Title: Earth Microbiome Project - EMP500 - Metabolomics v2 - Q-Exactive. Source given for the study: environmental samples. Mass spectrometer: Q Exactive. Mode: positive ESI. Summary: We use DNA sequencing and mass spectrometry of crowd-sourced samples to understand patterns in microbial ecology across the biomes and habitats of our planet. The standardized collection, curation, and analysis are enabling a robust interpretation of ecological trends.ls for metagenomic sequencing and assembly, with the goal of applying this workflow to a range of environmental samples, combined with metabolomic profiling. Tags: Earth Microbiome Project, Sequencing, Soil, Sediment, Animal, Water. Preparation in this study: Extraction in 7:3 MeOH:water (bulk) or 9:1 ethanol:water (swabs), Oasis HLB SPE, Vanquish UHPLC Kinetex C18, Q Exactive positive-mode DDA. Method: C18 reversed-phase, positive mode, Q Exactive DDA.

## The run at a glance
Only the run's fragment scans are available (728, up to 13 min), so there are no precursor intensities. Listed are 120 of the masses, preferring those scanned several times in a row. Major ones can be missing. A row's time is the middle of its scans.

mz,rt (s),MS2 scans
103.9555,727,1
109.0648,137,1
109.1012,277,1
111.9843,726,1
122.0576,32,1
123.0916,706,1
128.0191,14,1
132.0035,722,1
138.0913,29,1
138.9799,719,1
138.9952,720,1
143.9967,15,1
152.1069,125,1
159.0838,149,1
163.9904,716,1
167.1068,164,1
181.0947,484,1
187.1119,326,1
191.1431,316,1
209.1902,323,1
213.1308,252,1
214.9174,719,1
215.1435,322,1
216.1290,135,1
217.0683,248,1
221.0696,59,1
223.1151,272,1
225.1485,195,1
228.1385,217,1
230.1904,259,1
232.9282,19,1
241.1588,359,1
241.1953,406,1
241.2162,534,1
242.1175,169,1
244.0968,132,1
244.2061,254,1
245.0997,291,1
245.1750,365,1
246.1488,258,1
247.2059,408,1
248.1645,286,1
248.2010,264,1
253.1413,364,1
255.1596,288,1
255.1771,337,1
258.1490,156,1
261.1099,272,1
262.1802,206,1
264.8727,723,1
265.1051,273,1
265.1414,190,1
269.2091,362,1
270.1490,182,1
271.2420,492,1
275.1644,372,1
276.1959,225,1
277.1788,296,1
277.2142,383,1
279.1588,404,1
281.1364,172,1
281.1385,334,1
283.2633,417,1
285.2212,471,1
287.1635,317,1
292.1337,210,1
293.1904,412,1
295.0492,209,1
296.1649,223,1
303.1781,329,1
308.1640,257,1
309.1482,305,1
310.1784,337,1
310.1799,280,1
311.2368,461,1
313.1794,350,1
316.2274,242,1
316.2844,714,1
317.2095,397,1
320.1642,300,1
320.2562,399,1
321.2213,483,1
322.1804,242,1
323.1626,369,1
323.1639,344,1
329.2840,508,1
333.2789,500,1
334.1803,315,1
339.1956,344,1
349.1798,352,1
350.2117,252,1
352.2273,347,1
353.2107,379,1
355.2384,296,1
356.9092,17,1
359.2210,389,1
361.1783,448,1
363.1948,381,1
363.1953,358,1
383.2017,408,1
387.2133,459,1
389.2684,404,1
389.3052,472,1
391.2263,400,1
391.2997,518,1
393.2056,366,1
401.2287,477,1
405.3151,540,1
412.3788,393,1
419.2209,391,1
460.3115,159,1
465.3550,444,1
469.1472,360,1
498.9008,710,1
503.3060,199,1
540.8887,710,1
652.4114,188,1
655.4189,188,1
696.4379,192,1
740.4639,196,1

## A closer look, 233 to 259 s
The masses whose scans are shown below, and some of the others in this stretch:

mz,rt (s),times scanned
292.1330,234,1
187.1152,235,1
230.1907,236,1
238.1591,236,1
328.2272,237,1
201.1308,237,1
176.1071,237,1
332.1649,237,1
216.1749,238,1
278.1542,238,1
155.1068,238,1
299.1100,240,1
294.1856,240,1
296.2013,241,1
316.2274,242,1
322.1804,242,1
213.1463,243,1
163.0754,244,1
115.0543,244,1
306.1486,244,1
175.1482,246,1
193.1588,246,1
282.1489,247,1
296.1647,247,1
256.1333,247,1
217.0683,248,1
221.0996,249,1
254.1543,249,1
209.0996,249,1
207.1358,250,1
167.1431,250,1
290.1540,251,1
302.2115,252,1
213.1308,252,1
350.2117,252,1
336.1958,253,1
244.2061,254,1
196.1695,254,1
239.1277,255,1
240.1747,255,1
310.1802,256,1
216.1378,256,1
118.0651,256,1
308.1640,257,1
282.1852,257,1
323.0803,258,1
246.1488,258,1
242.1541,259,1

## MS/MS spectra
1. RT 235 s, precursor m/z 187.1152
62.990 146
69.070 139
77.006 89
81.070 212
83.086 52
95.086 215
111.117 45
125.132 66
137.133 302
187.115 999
The ion is C10H19OS+. (p = 0.99).
Annotated peaks: 187.115 precursor | 137.133 C10H17+ (H2OS lost) | 125.132 C9H17+ (CH2OS lost) | 111.117 C8H15+ (C2H4OS lost) | 95.086 C7H11+ (C3H8OS lost) | 83.086 C6H11+ (C4H8OS lost) | 81.070 C6H9+ (C4H10OS lost) | 77.006 C2H5OS+ (C8H14 lost) | 69.070 C5H9+ (C5H10OS lost) | 62.990 CH3OS+ (C9H16 lost)

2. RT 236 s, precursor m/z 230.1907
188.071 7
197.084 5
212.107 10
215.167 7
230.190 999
Best ion formula, uncertain: C16H24N+.

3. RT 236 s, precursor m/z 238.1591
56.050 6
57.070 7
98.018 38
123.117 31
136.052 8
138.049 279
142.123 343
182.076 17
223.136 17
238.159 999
Unassigned.

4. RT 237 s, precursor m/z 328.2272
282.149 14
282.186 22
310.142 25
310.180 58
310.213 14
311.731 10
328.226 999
Best ion formula, uncertain: C21H30NO2+.

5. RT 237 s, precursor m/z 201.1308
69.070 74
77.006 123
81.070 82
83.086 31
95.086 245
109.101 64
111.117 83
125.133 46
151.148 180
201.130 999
The ion is C11H21OS+. (p = 0.95).
Annotated peaks: 201.130 precursor | 151.148 C11H19+ (H2OS lost) | 125.133 C9H17+ (C2H4OS lost) | 111.117 C8H15+ (C3H6OS lost) | 109.101 C8H13+ (C3H8OS lost) | 95.086 C7H11+ (C4H10OS lost) | 83.086 C6H11+ (C5H10OS lost) | 81.070 C6H9+ (C5H12OS lost) | 77.006 C2H5OS+ (C9H16 lost) | 69.070 C5H9+ (C6H12OS lost)

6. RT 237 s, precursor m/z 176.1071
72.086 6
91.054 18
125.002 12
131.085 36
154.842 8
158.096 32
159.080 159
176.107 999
Likely formula C11H13NO ([M+H]+, ion C11H14NO+). (p = 0.84).
Annotated peaks: 176.107 precursor | 159.080 C11H11O+ (NH3 lost) | 158.096 C11H12N+ (H2O lost) | 131.085 C10H11+ (CH3NO lost) | 91.054 C7H7+ (C4H7NO lost)

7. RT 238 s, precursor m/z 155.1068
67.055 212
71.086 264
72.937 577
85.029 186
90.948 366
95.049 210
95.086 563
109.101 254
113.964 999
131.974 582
The ion is C9H15O2+. Much of the strong signal is not assigned to this ion.

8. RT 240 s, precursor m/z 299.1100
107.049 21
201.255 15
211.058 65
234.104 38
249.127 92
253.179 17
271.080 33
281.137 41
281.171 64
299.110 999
Best ion formula, uncertain: C12H20NaO7+.

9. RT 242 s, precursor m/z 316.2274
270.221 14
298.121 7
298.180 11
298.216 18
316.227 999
The ion is C20H30NO2+.

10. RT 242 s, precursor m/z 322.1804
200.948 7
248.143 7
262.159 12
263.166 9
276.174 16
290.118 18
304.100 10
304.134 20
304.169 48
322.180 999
Likely formula C21H23NO2 ([M+H]+, ion C21H24NO2+).

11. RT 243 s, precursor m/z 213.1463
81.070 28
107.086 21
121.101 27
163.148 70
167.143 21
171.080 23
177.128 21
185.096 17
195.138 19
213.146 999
No annotation.

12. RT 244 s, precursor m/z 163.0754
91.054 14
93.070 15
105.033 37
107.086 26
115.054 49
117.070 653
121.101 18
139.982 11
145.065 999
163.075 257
Likely formula C10H10O2 ([M+H]+, ion C10H11O2+). (p = 0.97).
Annotated peaks: 163.075 precursor | 145.065 C10H9O+ (H2O lost) | 117.070 C9H9+ (CH2O2 lost) | 115.054 C9H7+ (CH4O2 lost)

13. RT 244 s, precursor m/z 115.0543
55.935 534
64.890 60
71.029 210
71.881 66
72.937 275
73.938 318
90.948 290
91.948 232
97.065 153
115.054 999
Reads as inorganic or metal-containing ion. This scan alone may not settle the call. (p = 0.78)

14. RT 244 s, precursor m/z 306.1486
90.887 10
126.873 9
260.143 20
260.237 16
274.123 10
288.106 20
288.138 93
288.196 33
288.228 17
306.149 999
Best ion formula, uncertain: C20H20NO2+. (p = 0.57).
Annotated peaks: 306.149 precursor | 288.138 C20H18NO+ (H2O lost) | 274.123 C19H16NO+ (CH4O lost) | 260.143 C19H18N+ (CH2O2 lost)
Ranked candidates for C20H19NO2 [M+H]+: 9-benzyl-5,6,7,8-tetrahydrocarbazole-1-carboxylic acid, O=C(O)c1cccc2c3c(n(Cc4ccccc4)c12)CCCC3, p=13% | other, p=87%

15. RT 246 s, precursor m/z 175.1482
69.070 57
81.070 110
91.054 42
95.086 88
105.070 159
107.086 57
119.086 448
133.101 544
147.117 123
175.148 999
The ion is C13H19+. (p = 1.00).
Annotated peaks: 175.148 precursor | 147.117 C11H15+ (C2H4 lost) | 133.101 C10H13+ (C3H6 lost) | 119.086 C9H11+ (C4H8 lost) | 107.086 C8H11+ (C5H8 lost) | 105.070 C8H9+ (C5H10 lost) | 95.086 C7H11+ (C6H8 lost) | 91.054 C7H7+ (C6H12 lost) | 81.070 C6H9+ (C7H10 lost) | 69.070 C5H9+ (C8H10 lost)

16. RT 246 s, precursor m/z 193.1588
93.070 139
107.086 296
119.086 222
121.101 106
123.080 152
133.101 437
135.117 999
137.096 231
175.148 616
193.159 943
Likely formula C13H20O ([M+H]+, ion C13H21O+). (p = 0.78).
Annotated peaks: 193.159 precursor | 175.148 C13H19+ (H2O lost) | 137.096 C9H13O+ (C4H8 lost) | 135.117 C10H15+ (C3H6O lost) | 133.101 C10H13+ (C3H8O lost) | 123.080 C8H11O+ (C5H10 lost) | 121.101 C9H13+ (C4H8O lost) | 119.086 C9H11+ (C4H10O lost) | 107.086 C8H11+ (C5H10O lost) | 93.070 C7H9+ (C6H12O lost)
Ranked candidates for C13H20O [M+H]+: Ionone, CC(=O)C=CC1C(C)=CCCC1(C)C, p=9% | 1-(3-methyl-6-prop-1-en-2-ylcyclohex-2-en-1-yl)propan-2-one, C=C(C)C1CCC(C)=CC1CC(C)=O, p=5% | pseudoionone, CC(=O)C=CC=C(C)CCC=C(C)C, p=4% | other, p=82%

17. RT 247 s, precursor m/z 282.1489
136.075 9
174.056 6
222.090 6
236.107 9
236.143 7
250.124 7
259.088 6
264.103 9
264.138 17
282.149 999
Likely formula C18H19NO2 ([M+H]+, ion C18H20NO2+). (p = 0.81).
Annotated peaks: 282.149 precursor | 264.138 C18H18NO+ (H2O lost) | 236.143 C17H18N+ (CH2O2 lost) | 236.107 C16H14NO+ (C2H6O lost) | 174.056 C10H8NO2+ (C8H12 lost) | 136.075 C8H10NO+ (C10H10O lost)

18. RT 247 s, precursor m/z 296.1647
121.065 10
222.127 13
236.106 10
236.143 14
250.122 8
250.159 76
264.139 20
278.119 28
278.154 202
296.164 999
The ion is C19H22NO2+. (p = 1.00).
Annotated peaks: 296.164 precursor | 278.154 C19H20NO+ (H2O lost) | 264.139 C18H18NO+ (CH4O lost) | 250.159 C18H20N+ (CH2O2 lost) | 236.143 C17H18N+ (C2H4O2 lost) | 236.106 C16H14NO+ (C3H8O lost) | 222.127 C16H16N+ (C3H6O2 lost) | 121.065 C8H9O+ (C11H13NO lost)

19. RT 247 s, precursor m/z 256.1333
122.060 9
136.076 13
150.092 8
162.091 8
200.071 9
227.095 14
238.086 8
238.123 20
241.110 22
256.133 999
The ion is C16H18NO2+. (p = 0.99).
Annotated peaks: 256.133 precursor | 241.110 C15H15NO2+• | 238.123 C16H16NO+ (H2O lost) | 227.095 C14H13NO2+• | 200.071 C12H10NO2+ (C4H8 lost) | 162.091 C10H12NO+ (C6H6O lost) | 150.092 C9H12NO+ (C7H6O lost) | 136.076 C8H10NO+ (C8H8O lost) | 122.060 C7H8NO+ (C9H10O lost)
Ranked candidates for C16H17NO2 [M+H]+: CC1=CC(=O)C=C(C)C1=Nc1cc(C)c(O)c(C)c1, p=20% | CC1=CC(=Nc2cc(C)c(O)c(C)c2)C=C(C)C1=O, p=16% | CC1=CC(=O)C=C(C)C1=Nc1c(C)cc(O)cc1C, p=7% | Coumarin 102, Cc1cc(=O)oc2c3c4c(cc12)CCCN4CCC3, p=4% | CC1C=C2CC(N(C)c3ccc(O)cc3)=CC=C2O1, p=4% | other, p=49%

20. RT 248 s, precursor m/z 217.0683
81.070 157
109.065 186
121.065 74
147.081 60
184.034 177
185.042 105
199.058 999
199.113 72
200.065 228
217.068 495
Likely formula C13H12OS ([M+H]+, ion C13H13OS+). (p = 0.86).
Annotated peaks: 217.068 precursor | 200.065 C13H12S+• | 199.058 C13H11S+ (H2O lost) | 185.042 C12H9S+ (CH4O lost) | 184.034 C12H8S+• | 147.081 C10H11O+ (C3H2S lost) | 121.065 C8H9O+ (C5H4S lost) | 109.065 C7H9O+ (C6H4S lost) | 81.070 C6H9+ (C7H4OS lost)

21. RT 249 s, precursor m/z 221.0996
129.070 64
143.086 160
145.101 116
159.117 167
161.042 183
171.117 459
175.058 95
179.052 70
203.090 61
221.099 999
The ion is C13H17OS+. (p = 1.00).
Annotated peaks: 221.099 precursor | 203.090 C13H15S+ (H2O lost) | 179.052 C10H11OS+ (C3H6 lost) | 175.058 C11H11S+ (C2H6O lost) | 171.117 C13H15+ (H2OS lost) | 161.042 C10H9S+ (C3H8O lost) | 159.117 C12H15+ (CH2OS lost) | 145.101 C11H13+ (C2H4OS lost) | 143.086 C11H11+ (C2H6OS lost) | 129.070 C10H9+ (C3H8OS lost)

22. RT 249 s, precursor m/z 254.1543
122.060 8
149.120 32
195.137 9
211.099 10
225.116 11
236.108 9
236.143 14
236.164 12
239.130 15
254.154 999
The ion is C17H20NO+. (p = 0.94).
Annotated peaks: 254.154 precursor | 239.130 C16H17NO+• | 236.143 C17H18N+ (H2O lost) | 225.116 C15H15NO+• | 211.099 C14H13NO+• | 149.120 C10H15N+• | 122.060 C7H8NO+ (C10H12 lost)

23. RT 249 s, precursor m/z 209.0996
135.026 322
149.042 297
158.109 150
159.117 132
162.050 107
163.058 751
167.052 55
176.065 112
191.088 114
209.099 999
The ion is C12H17OS+. (p = 0.99).
Annotated peaks: 209.099 precursor | 191.088 C12H15S+ (H2O lost) | 176.065 C11H12S+• | 167.052 C9H11OS+ (C3H6 lost) | 163.058 C10H11S+ (C2H6O lost) | 162.050 C10H10S+• | 159.117 C12H15+ (H2OS lost) | 158.109 C12H14+• | 149.042 C9H9S+ (C3H8O lost) | 135.026 C8H7S+ (C4H10O lost)

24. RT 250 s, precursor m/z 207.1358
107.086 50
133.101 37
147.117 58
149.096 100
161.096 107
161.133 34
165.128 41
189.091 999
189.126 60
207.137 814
Low-mass fragments fit 149.096 C10H13O+.

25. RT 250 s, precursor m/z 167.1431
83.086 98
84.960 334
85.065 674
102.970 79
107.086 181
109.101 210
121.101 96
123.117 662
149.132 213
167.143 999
The ion is C11H19O+. (p = 1.00).
Annotated peaks: 167.143 precursor | 149.132 C11H17+ (H2O lost) | 123.117 C9H15+ (C2H4O lost) | 121.101 C9H13+ (C2H6O lost) | 109.101 C8H13+ (C3H6O lost) | 107.086 C8H11+ (C3H8O lost) | 85.065 C5H9O+ (C6H10 lost) | 83.086 C6H11+ (C5H8O lost)
Ranked candidates for C11H18O [M+H]+: 2,6,6-Trimethyl-1-cyclohexene-1-acetaldehyde, CC1=C(CC=O)C(C)(C)CCC1, p=24% | other, p=76%

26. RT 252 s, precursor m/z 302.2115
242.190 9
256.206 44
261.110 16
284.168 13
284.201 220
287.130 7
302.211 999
The ion is C19H28NO2+. (p = 0.99).
Annotated peaks: 302.211 precursor | 284.201 C19H26NO+ (H2O lost) | 256.206 C18H26N+ (CH2O2 lost) | 242.190 C17H24N+ (C2H4O2 lost)
Ranked candidates for C19H27NO2 [M+H]+: 11-(1H-indol-3-yl)undecanoic acid, O=C(O)CCCCCCCCCCc1c[nH]c2ccccc12, p=13% | C=CCCCCCCCC1C(=O)OC1CCc1cccnc1, p=9% | other, p=78%

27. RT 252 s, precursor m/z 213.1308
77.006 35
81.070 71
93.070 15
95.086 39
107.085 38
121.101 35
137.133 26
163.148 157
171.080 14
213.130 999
The ion is C12H21OS+. (p = 0.99).
Annotated peaks: 213.130 precursor | 163.148 C12H19+ (H2OS lost) | 137.133 C10H17+ (C2H4OS lost) | 121.101 C9H13+ (C3H8OS lost) | 107.085 C8H11+ (C4H10OS lost) | 95.086 C7H11+ (C5H10OS lost) | 93.070 C7H9+ (C5H12OS lost) | 81.070 C6H9+ (C6H12OS lost) | 77.006 C2H5OS+ (C10H16 lost)

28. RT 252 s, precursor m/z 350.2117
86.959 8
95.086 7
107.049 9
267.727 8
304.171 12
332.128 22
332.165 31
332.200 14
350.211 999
Best ion formula, uncertain: C23H28NO2+.

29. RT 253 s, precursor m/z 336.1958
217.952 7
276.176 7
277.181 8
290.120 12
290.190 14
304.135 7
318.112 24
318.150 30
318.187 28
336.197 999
Likely formula C22H25NO2 ([M+H]+, ion C22H26NO2+).

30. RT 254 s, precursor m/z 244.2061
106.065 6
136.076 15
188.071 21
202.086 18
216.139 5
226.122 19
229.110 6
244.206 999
Best ion formula, uncertain: C17H26N+.

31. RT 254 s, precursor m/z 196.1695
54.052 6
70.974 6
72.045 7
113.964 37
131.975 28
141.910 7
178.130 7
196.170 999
Likely formula C12H21NO ([M+H]+, ion C12H22NO+).

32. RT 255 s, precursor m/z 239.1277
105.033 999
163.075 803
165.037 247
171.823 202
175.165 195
Likely formula C13H18O4 ([M+H]+, ion C13H19O4+). (p = 0.83). Class: Benzene and substituted derivatives.
Annotated peaks: 163.075 C10H11O2+ (C3H8O2 lost) | 105.033 C7H5O+ (C6H14O3 lost)
Ranked candidates for C13H18O4 [M+H]+: 2-(2-hydroxypropoxy)propyl benzoate, CC(O)COC(C)COC(=O)c1ccccc1, p=16% | 1-(2-hydroxypropoxy)propan-2-yl benzoate, CC(O)COCC(C)OC(=O)c1ccccc1, p=7% | 2-(1-hydroxypropan-2-yloxy)propyl benzoate, CC(CO)OC(C)COC(=O)c1ccccc1, p=6% | other, p=71%

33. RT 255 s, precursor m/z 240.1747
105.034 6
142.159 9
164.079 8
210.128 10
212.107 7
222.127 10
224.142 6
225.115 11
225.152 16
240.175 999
Best ion formula, uncertain: C17H22N+.

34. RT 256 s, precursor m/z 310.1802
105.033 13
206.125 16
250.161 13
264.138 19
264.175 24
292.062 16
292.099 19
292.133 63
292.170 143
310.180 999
The ion is C20H24NO2+. (p = 1.00).
Annotated peaks: 310.180 precursor | 292.170 C20H22NO+ (H2O lost) | 264.175 C19H22N+ (CH2O2 lost) | 264.138 C18H18NO+ (C2H6O lost) | 105.033 C7H5O+

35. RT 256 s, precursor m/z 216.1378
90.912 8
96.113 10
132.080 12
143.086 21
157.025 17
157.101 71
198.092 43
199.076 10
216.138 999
Low-mass fragments fit 157.101 C12H13+, 143.086 C11H11+, 132.080 C9H10N+.

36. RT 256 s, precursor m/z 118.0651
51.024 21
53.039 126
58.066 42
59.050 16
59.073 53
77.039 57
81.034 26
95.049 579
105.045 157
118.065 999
Best ion formula, uncertain: C8H8N+.

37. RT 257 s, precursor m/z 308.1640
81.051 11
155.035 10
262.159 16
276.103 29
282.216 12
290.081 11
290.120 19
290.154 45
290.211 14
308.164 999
Neutral losses: H2O to 290.154, CH2O2 to 262.159.

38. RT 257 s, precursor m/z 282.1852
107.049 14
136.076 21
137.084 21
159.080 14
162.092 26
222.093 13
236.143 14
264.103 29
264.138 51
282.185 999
Best ion formula, uncertain: C19H24NO+.

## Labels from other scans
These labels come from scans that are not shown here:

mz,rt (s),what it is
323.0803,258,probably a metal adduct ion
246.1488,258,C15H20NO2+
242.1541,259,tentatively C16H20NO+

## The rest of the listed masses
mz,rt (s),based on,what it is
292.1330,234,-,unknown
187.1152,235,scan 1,C10H19OS+
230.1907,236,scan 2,tentatively C16H24N+
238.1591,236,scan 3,unknown
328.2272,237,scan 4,tentatively C21H30NO2+
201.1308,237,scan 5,C11H21OS+
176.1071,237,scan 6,probably C11H13NO [M+H]+
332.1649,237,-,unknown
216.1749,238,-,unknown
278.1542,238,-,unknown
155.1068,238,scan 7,probably C9H15O2+ (the spectrum may be mixed)
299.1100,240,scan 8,tentatively C12H20NaO7+
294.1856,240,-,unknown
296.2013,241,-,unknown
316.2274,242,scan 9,probably C20H30NO2+
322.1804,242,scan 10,probably C21H23NO2 [M+H]+
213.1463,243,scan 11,unknown
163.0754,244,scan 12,probably C10H10O2 [M+H]+
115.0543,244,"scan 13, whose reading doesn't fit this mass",unknown
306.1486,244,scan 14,tentatively C20H20NO2+
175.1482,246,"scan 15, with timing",probably [M+H-H2O]+ of the molecule that gives 193.1588 (C13H20O)
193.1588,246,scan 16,probably C13H20O [M+H]+
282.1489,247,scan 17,probably C18H19NO2 [M+H]+
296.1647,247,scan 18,C19H22NO2+
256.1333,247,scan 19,C16H18NO2+
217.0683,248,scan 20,probably C13H12OS [M+H]+
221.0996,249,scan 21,C13H17OS+
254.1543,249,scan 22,C17H20NO+
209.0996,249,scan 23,C12H17OS+
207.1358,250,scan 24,unknown
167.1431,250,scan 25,C11H19O+
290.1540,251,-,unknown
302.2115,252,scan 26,C19H28NO2+
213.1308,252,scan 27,C12H21OS+
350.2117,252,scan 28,tentatively C23H28NO2+
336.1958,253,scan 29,probably C22H25NO2 [M+H]+
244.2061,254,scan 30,tentatively C17H26N+
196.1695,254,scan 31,probably C12H21NO [M+H]+
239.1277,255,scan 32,probably C13H18O4 [M+H]+
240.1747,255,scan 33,tentatively C17H22N+
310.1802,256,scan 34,C20H24NO2+
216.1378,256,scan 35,unknown
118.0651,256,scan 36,tentatively C8H8N+
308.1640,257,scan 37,unknown
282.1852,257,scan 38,tentatively C19H24NO+

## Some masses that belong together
- At 246 s, 2 masses probably come from one molecule, C13H20O: 193.1588 [M+H]+ and 175.1482 [M+H-H2O]+.